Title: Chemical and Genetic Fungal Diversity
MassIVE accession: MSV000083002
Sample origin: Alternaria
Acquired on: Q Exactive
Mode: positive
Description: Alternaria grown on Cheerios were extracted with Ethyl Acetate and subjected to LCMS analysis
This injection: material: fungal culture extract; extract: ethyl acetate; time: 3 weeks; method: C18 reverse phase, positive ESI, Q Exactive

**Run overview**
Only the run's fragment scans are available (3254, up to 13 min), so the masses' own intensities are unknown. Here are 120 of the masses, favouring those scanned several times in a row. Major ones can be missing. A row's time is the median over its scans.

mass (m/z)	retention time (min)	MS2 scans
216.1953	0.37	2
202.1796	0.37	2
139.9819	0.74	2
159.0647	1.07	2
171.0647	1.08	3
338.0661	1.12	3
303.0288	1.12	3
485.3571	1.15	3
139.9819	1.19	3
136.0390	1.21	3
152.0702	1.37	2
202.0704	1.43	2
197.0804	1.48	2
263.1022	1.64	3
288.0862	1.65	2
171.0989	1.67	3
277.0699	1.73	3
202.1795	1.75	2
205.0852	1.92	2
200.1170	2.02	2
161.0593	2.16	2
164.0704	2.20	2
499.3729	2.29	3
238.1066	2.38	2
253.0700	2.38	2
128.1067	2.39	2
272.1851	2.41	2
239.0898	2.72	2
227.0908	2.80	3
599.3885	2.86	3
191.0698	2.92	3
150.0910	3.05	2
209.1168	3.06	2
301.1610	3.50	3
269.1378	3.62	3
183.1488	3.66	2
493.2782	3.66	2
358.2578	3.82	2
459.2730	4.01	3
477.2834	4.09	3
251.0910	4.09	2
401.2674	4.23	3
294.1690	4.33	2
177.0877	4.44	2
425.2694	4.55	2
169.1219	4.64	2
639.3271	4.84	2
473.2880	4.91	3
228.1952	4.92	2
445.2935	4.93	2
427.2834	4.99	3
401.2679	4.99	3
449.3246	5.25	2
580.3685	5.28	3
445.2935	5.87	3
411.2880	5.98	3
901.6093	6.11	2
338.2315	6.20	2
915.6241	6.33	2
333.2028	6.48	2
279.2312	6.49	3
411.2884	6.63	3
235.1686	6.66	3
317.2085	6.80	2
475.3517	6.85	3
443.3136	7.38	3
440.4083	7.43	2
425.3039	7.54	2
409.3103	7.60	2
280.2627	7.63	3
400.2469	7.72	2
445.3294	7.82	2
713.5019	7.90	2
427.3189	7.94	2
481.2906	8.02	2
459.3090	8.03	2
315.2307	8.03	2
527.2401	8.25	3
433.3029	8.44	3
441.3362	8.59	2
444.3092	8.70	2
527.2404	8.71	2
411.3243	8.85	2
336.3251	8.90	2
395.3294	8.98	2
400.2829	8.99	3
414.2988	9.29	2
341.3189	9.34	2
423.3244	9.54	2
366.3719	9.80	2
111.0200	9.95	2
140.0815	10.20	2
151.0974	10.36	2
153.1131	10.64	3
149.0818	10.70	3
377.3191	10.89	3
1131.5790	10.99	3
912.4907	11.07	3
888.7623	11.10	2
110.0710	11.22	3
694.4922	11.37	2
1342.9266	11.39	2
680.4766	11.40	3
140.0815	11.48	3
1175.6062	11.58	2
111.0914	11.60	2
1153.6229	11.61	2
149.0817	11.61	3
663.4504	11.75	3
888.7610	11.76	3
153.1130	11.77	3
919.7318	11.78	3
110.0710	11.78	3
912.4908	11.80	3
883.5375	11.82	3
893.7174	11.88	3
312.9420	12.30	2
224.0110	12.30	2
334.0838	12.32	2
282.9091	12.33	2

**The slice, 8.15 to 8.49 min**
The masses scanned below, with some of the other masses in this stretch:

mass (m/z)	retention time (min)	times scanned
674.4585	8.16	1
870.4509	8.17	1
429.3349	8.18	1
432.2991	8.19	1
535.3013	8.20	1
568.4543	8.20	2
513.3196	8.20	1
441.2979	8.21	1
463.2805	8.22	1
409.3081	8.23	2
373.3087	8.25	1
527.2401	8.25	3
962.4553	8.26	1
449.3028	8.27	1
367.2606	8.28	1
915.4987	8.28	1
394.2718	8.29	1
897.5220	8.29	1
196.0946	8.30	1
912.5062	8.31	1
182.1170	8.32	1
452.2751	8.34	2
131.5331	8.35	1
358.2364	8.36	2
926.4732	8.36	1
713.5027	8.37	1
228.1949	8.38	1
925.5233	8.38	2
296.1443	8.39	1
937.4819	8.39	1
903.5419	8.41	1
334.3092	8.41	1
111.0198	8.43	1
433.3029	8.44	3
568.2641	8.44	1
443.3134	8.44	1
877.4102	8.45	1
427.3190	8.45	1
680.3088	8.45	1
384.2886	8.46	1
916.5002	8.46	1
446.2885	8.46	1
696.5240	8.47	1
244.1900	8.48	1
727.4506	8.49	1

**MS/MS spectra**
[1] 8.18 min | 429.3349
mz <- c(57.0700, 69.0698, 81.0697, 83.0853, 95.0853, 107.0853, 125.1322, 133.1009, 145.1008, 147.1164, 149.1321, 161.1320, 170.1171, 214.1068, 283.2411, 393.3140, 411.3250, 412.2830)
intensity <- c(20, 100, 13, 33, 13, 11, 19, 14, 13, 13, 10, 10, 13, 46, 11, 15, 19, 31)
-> Ion C28H45O3+, likely [M+H]+ of C28H44O3; structure open. (p = 0.76).
Annotated peaks:
57.0700 C4H9+
69.0698 C5H9+
81.0697 C6H9+
83.0853 C6H11+
95.0853 C7H11+
107.0853 C8H11+
125.1322 C9H17+
133.1009 C10H13+
145.1008 C11H13+
147.1164 C11H15+
149.1321 C11H17+
161.1320 C12H17+
283.2411 C21H31+
393.3140 C28H41O+
411.3250 C28H43O2+
Candidates for C28H44O3 [M+H]+, with the chance of each:
Ergosterol peroxide, CC(C)C(C)C=CC(C)C1CCC2C1(C)CCC1C23C=CC2(CC(O)CCC12C)OO3 0.16
3beta,5alpha-dihydroxyergosta-7,22-dien-6-one, CC(C)C(C)C=CC(C)C1CCC2C3=CC(=O)C4(O)CC(O)CCC4(C)C3CCC21C 0.06
not listed 0.78

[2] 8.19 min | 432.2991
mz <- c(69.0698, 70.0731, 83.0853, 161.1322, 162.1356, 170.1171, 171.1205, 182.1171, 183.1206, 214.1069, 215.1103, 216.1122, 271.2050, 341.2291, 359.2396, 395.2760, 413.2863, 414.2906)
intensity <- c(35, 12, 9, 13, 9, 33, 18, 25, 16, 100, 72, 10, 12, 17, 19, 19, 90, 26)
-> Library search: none. No formula scored well. Small ions: 170.1171 C9H16NO2+, 161.1322 C12H17+, 83.0853 C6H11+, 69.0698 C5H9+.

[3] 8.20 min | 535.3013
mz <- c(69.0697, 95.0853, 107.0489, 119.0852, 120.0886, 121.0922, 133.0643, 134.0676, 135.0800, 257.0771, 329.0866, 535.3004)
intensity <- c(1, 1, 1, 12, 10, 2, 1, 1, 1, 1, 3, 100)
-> Tentative composition C31H44NaO6+. Another ion of the same compound would help confirm this.

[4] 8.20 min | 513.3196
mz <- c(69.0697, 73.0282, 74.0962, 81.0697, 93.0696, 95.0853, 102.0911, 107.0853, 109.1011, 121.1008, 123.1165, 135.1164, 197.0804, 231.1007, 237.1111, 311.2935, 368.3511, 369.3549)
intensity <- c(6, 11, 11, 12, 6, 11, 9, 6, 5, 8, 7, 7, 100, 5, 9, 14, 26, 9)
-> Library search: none. No formula scored well. Small ions: 135.1164 C10H15+, 123.1165 C9H15+, 121.1008 C9H13+, 109.1011 C8H13+, 107.0853 C8H11+, 102.0911 C5H12NO+, 95.0853 C7H11+, 93.0696 C7H9+, 81.0697 C6H9+, 74.0962 C4H12N+, 73.0282 C3H5O2+, 69.0697 C5H9+.

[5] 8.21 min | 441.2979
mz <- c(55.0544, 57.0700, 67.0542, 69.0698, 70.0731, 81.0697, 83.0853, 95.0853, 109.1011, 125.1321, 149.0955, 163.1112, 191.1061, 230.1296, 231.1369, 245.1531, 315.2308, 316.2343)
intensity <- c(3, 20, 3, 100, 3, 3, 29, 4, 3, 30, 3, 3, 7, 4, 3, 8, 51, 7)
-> Composition C28H41O4+; not identified further. (p = 0.93).
Annotated peaks:
57.0700 C4H9+
69.0698 C5H9+
83.0853 C6H11+
125.1321 C9H17+
191.1061 C12H15O2+
245.1531 C16H21O2+
315.2308 C21H31O2+

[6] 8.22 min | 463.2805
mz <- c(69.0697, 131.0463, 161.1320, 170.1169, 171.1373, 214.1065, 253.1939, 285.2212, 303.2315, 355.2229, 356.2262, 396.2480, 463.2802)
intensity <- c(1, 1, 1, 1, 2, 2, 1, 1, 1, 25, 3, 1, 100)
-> Ion C28H40NaO4+, likely [M+Na]+ of C28H40O4; structure open. (p = 0.73).
Annotated peaks:
171.1373 C10H19O2+
355.2229 C21H32NaO3+
463.2802 C28H40NaO4+ precursor
Candidates for C28H40O4 [M+Na]+, with the chance of each:
Jiangxienone, CC(C)C(C)C=CC(C)C1CCC2C(=CC(=O)OC3(C)CCC=CC3=O)C(=O)CCC21C 0.48
not listed 0.52

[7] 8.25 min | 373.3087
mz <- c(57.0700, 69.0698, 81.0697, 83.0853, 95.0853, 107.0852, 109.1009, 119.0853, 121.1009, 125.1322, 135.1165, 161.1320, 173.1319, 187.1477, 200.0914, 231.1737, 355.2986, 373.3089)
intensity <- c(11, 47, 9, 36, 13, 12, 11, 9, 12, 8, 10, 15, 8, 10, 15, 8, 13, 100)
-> Composition C25H41O2+; not identified further. (p = 0.97).
Annotated peaks:
57.0700 C4H9+
69.0698 C5H9+
81.0697 C6H9+
83.0853 C6H11+
95.0853 C7H11+
107.0852 C8H11+
109.1009 C8H13+
119.0853 C9H11+
121.1009 C9H13+
125.1322 C9H17+
135.1165 C10H15+
161.1320 C12H17+
173.1319 C13H17+
187.1477 C14H19+
231.1737 C16H23O+
355.2986 C25H39O+
373.3089 C25H41O2+ precursor

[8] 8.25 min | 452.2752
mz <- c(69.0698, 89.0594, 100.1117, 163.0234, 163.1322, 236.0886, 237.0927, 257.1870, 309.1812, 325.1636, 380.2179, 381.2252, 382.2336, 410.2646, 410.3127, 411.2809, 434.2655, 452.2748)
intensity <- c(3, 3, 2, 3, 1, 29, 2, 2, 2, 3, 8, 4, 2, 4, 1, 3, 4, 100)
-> Ion C26H39NNaO4+, likely [M+Na]+ of C26H39NO4; structure open. (p = 0.75).
Annotated peaks:
69.0698 C5H9+
100.1117 C6H14N+
163.0234 C6H6NNaO3+•
163.1322 C8H19O3+
236.0886 C10H15NNaO4+
257.1870 C16H26NaO+
309.1812 C19H26NaO2+
325.1636 C18H24NNaO3+•
380.2179 C22H31NNaO3+
381.2252 C22H32NNaO3+•
382.2336 C22H33NNaO3+
410.2646 C24H37NNaO3+
434.2655 C26H37NNaO3+
452.2748 C26H39NNaO4+ precursor

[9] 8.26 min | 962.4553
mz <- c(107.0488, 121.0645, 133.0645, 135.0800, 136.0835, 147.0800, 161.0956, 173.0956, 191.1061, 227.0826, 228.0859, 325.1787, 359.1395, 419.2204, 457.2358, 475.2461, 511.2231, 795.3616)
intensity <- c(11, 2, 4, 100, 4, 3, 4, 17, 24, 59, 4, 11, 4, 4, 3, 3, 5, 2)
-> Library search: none. No formula scored well. Small ions: 135.0800 C9H11O+, 107.0488 C7H7O+.

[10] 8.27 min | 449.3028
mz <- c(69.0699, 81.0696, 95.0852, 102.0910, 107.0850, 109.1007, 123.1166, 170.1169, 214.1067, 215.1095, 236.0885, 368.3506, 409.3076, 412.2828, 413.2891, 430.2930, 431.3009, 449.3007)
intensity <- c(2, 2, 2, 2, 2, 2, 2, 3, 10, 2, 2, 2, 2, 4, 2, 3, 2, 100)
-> Tentative composition C28H42NaO3+. Another ion of the same compound would help confirm this.

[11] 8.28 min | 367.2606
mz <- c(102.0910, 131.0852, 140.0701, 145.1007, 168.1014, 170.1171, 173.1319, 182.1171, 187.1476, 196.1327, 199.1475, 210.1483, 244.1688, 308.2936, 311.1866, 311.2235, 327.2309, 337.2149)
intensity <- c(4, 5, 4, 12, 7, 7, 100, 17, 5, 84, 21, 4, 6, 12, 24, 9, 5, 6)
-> Tentative composition C25H35O2+. Much of the strong signal is not assigned to this ion.

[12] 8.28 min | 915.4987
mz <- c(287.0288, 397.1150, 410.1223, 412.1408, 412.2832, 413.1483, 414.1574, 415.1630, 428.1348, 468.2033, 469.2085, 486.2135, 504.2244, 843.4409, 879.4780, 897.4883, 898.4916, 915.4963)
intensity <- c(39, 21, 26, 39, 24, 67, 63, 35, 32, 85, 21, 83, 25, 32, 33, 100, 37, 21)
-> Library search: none. No formula scored well. Precursor loses H2O to 897.4883, 2 H2O to 879.4780.

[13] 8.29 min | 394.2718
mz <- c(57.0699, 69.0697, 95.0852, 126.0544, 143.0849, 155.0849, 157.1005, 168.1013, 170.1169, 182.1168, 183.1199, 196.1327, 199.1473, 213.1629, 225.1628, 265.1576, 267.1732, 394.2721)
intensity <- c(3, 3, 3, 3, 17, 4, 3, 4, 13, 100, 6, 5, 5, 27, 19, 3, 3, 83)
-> Tentative composition C26H36NO2+. (p = 0.64).
Annotated peaks:
143.0849 C11H11+
168.1013 C9H14NO2+
170.1169 C9H16NO2+
182.1168 C10H16NO2+
196.1327 C11H18NO2+
199.1473 C15H19+
213.1629 C16H21+
225.1628 C17H21+
394.2721 C26H36NO2+ precursor

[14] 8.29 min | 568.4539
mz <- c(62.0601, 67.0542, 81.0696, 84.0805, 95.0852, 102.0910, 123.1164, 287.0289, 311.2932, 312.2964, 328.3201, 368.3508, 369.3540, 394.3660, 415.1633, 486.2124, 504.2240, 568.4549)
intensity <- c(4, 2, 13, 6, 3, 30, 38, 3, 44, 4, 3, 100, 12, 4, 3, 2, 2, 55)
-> Ion C33H62NO6+, likely [M+H]+ of C33H61NO6; structure open. (p = 0.97). Likely class: Fatty Acyls.
Annotated peaks:
62.0601 C2H8NO+
81.0696 C6H9+
84.0805 C5H10N+
102.0910 C5H12NO+
123.1164 C9H15+
311.2932 C20H39O2+
368.3508 C23H46NO2+
394.3660 C25H48NO2+
568.4549 C33H62NO6+ precursor
Candidates for C33H61NO6 [M+H]+, with the chance of each:
CCCCCCCCCCCCCCCCCC(=O)OCCN1C(C)(C)CC(OC(=O)CCC(=O)O)CC1(C)C (in silico) 0.22
not listed 0.78

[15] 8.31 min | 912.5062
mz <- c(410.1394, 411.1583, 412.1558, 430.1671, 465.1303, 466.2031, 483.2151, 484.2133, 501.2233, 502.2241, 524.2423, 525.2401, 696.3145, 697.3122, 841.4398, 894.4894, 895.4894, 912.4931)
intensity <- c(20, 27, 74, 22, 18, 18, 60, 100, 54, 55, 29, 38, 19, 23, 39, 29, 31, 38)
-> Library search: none. No formula scored well.

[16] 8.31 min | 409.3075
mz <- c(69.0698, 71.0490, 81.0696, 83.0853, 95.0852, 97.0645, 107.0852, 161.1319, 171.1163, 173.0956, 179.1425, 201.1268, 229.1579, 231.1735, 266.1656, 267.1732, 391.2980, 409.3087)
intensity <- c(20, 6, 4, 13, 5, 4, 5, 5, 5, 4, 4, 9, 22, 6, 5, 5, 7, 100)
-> Composition C28H41O2+; not identified further. (p = 0.94).
Annotated peaks:
69.0698 C5H9+
71.0490 C4H7O+
81.0696 C6H9+
83.0853 C6H11+
95.0852 C7H11+
97.0645 C6H9O+
107.0852 C8H11+
161.1319 C12H17+
171.1163 C13H15+
173.0956 C12H13O+
179.1425 C12H19O+
201.1268 C14H17O+
229.1579 C16H21O+
231.1735 C16H23O+
266.1656 C19H22O+•
267.1732 C19H23O+
391.2980 C28H39O+
409.3087 C28H41O2+ precursor

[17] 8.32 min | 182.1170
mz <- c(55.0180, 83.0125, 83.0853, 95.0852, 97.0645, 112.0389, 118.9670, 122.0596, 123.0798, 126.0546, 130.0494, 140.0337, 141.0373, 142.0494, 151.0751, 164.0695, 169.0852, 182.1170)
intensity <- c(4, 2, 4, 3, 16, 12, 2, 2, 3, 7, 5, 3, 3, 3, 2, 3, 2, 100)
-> Composition C10H16NO2+; not identified further. (p = 0.96).
Annotated peaks:
55.0180 C3H3O+
83.0125 C4H3O2+
83.0853 C6H11+
95.0852 C7H11+
97.0645 C6H9O+
112.0389 C5H6NO2+
122.0596 C7H8NO+
123.0798 C8H11O+
126.0546 C6H8NO2+
151.0751 C9H11O2+
182.1170 C10H16NO2+ precursor

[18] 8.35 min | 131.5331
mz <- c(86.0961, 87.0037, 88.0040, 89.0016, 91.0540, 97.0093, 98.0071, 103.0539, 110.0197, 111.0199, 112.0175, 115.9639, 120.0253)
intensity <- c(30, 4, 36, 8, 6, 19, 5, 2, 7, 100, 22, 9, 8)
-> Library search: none. No formula scored well.

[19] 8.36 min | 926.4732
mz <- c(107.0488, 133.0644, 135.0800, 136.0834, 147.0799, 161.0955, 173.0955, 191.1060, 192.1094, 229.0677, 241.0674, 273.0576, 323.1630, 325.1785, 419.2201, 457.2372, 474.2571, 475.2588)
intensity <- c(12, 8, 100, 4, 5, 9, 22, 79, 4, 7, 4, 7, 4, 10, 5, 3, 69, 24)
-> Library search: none. No formula scored well. Small ions: 135.0800 C9H11O+, 107.0488 C7H7O+.

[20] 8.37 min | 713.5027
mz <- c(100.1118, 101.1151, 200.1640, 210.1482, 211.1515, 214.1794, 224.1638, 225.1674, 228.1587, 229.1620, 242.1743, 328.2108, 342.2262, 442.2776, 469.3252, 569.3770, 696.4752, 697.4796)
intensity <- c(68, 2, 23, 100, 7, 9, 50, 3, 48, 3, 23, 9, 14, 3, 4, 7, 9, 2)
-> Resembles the [M+NH4]+ spectrum of a known compound (CCC(C)C1C(=O)OC(C(C)C)C(=O)N(C)C(C(C)C)C(=O)OC(C(C)C)C(=O)N(C)C(C(C)C)C(=O)OC(CC(C)C)C(=O)N1C, m/z 685.4746); the precursor differs by +C2H4. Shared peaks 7, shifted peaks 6. Likely C37H65N3O9, observed as [M+NH4]+. Treat the relationship as a lead only.
Annotated peaks:
100.1118 C6H14N+
200.1640 C11H22NO2+
210.1482 C12H20NO2+
214.1794 C12H24NO2+
224.1638 C13H22NO2+
228.1587 C12H22NO3+
242.1743 C13H24NO3+
328.2108 C17H30NO5+
469.3252 C25H45N2O6+
569.3770 C30H53N2O8+
696.4752 C37H66N3O9+

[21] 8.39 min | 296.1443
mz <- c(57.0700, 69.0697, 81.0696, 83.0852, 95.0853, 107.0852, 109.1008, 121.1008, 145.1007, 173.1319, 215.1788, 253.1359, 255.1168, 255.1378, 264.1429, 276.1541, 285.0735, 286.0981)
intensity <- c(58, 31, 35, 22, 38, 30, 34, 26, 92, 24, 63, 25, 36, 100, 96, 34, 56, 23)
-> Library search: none. No formula scored well. Small ions: 145.1007 C11H13+, 109.1008 C8H13+, 107.0852 C8H11+, 95.0853 C7H11+, 83.0852 C6H11+, 81.0696 C6H9+, 69.0697 C5H9+, 57.0700 C4H9+.

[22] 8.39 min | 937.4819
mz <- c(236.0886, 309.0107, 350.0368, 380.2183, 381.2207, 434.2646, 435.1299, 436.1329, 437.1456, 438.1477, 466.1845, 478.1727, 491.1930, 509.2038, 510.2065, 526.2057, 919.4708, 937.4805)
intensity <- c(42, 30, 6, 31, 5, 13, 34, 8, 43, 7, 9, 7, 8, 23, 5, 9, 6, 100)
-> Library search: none. No formula scored well. Precursor loses H2O to 919.4708.

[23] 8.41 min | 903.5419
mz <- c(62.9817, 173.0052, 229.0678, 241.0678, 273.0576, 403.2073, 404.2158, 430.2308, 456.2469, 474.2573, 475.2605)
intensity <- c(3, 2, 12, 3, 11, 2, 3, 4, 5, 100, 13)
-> Tentative composition C48H80NaO14+. (p = 0.51).
Annotated peaks:
229.0678 C8H14NaO6+
273.0576 C9H14NaO8+
474.2573 C25H39NaO7+•

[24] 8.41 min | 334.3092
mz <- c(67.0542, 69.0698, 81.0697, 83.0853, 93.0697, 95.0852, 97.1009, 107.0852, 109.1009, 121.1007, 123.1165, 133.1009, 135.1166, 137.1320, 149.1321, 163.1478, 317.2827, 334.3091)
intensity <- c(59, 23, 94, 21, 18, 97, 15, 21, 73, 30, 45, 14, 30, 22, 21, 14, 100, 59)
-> Composition C22H40NO+; not identified further. (p = 1.00). Likely class: Fatty Acyls.
Annotated peaks:
67.0542 C5H7+
69.0698 C5H9+
81.0697 C6H9+
83.0853 C6H11+
93.0697 C7H9+
95.0852 C7H11+
97.1009 C7H13+
107.0852 C8H11+
109.1009 C8H13+
121.1007 C9H13+
123.1165 C9H15+
133.1009 C10H13+
135.1166 C10H15+
137.1320 C10H17+
149.1321 C11H17+
163.1478 C12H19+
317.2827 C22H37O+
334.3091 C22H40NO+ precursor

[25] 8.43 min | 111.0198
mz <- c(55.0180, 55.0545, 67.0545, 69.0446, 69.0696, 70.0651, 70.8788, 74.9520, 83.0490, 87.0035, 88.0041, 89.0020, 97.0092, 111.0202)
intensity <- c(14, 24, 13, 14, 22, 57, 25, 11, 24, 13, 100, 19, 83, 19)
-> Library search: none. No formula scored well. Small ions: 55.0180 C3H3O+.

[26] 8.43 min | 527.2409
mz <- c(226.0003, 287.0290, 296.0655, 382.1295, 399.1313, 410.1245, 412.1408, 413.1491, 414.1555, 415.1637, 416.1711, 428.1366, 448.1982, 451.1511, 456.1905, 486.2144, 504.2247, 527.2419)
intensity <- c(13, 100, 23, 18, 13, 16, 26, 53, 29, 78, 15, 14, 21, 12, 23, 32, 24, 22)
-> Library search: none. Formula candidates: C25H39N2O8S+ 0.13.

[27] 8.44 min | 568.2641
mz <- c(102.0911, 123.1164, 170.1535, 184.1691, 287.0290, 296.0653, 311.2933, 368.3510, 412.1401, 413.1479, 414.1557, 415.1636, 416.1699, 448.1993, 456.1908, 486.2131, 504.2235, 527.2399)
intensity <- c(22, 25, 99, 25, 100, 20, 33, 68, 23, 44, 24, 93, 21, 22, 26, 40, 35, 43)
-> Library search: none. No formula scored well. Small ions: 170.1535 C10H20NO+, 123.1164 C9H15+, 102.0911 C5H12NO+.

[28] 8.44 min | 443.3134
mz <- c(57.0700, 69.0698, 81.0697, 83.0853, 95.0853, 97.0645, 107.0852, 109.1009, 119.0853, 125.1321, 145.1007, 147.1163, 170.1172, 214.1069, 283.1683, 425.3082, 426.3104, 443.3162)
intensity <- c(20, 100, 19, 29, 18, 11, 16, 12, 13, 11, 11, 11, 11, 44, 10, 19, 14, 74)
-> Composition C28H43O4+; not identified further. (p = 1.00).
Annotated peaks:
57.0700 C4H9+
69.0698 C5H9+
81.0697 C6H9+
83.0853 C6H11+
95.0853 C7H11+
97.0645 C6H9O+
107.0852 C8H11+
109.1009 C8H13+
119.0853 C9H11+
125.1321 C9H17+
145.1007 C11H13+
147.1163 C11H15+
283.1683 C19H23O2+
426.3104 C28H42O3+•
443.3162 C28H43O4+ precursor

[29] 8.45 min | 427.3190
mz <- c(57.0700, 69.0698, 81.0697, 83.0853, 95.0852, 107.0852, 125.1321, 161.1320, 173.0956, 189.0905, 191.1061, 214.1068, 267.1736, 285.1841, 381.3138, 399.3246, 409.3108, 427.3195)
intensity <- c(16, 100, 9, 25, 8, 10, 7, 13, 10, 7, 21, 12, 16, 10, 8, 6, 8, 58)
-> Ion C28H43O3+, likely [M+H]+ of C28H42O3; structure open. (p = 0.80). Likely class: Steroids and steroid derivatives.
Annotated peaks:
57.0700 C4H9+
69.0698 C5H9+
81.0697 C6H9+
83.0853 C6H11+
95.0852 C7H11+
107.0852 C8H11+
125.1321 C9H17+
161.1320 C12H17+
173.0956 C12H13O+
189.0905 C12H13O2+
191.1061 C12H15O2+
267.1736 C19H23O+
285.1841 C19H25O2+
381.3138 C27H41O+
399.3246 C27H43O2+
427.3195 C28H43O3+ precursor
Candidates for C28H42O3 [M+H]+, with the chance of each:
5,8-Epidioxyergosta-6,9(11),22-trien-3-ol, CC(C)C(C)C=CC(C)C1CCC2C34C=CC5(CC(O)CCC5(C)C3=CCC12C)OO4 0.07
CC(C)C(C)C=CC(C)C1CCC2C3C(=O)C4OC45CC(O)CCC5(C)C3=CCC12C 0.06
not listed 0.87

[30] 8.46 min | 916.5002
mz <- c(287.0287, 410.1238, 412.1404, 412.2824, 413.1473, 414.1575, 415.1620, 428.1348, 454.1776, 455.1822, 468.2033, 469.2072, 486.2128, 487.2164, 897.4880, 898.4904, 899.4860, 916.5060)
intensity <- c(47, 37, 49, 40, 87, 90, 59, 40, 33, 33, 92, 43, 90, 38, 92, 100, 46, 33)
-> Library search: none. No formula scored well. Precursor loses H2O to 898.4904.

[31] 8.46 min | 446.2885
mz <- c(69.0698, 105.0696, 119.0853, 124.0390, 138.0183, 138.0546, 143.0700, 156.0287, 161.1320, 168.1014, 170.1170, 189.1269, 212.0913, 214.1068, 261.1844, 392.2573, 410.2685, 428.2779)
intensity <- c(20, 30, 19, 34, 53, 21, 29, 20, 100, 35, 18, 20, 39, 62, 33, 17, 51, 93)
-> Composition C26H40NO5+; not identified further. (p = 0.96).
Annotated peaks:
69.0698 C5H9+
105.0696 C8H9+
119.0853 C9H11+
124.0390 C6H6NO2+
138.0183 C6H4NO3+
138.0546 C7H8NO2+
143.0700 C7H11O3+
156.0287 C6H6NO4+
161.1320 C12H17+
168.1014 C9H14NO2+
170.1170 C9H16NO2+
189.1269 C13H17O+
212.0913 C10H14NO4+
214.1068 C10H16NO4+
261.1844 C17H25O2+
392.2573 C26H34NO2+
410.2685 C26H36NO3+
428.2779 C26H38NO4+

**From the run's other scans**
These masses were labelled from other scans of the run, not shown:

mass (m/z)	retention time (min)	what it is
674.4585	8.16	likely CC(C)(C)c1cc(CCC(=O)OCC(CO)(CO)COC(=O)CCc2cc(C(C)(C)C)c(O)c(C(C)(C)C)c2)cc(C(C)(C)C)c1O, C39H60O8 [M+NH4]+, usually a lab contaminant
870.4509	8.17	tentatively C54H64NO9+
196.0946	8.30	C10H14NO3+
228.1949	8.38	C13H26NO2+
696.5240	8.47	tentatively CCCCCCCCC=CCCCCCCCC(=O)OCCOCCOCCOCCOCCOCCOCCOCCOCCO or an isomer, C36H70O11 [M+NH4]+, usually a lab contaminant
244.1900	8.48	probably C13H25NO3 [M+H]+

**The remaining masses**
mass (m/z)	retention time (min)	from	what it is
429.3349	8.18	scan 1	probably C28H44O3 [M+H]+
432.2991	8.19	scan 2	unassigned
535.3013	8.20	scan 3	tentatively C31H44NaO6+
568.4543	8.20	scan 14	probably C33H61NO6 [M+H]+
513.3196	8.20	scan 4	unassigned
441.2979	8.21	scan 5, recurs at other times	C28H41O4+ (perhaps background, or a peak's tail)
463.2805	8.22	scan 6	probably C28H40O4 [M+Na]+
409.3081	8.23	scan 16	C28H41O2+
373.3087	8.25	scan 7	C25H41O2+
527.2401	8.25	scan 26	unassigned
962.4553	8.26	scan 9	unassigned
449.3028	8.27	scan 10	tentatively C28H42NaO3+
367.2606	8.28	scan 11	tentatively C25H35O2+ (the spectrum may be mixed)
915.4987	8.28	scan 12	unassigned
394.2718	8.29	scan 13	tentatively C26H36NO2+
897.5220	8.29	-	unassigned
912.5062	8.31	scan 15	unassigned
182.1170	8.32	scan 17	C10H16NO2+
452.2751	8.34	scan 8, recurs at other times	probably C26H39NO4 [M+Na]+ (perhaps background, or a peak's tail)
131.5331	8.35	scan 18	unassigned
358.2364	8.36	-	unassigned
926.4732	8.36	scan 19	unassigned
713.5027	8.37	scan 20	probably C37H65N3O9 [M+NH4]+
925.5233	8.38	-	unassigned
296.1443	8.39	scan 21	unassigned
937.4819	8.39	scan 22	unassigned
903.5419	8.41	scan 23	tentatively C48H80NaO14+
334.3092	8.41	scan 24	C22H40NO+
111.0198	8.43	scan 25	unassigned
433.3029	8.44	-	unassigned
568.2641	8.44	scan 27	unassigned
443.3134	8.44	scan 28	C28H43O4+
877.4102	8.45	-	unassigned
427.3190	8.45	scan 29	probably C28H42O3 [M+H]+
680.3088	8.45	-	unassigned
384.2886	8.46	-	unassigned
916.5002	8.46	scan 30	unassigned
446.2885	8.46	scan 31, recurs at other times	C26H40NO5+ (perhaps background, or a peak's tail)
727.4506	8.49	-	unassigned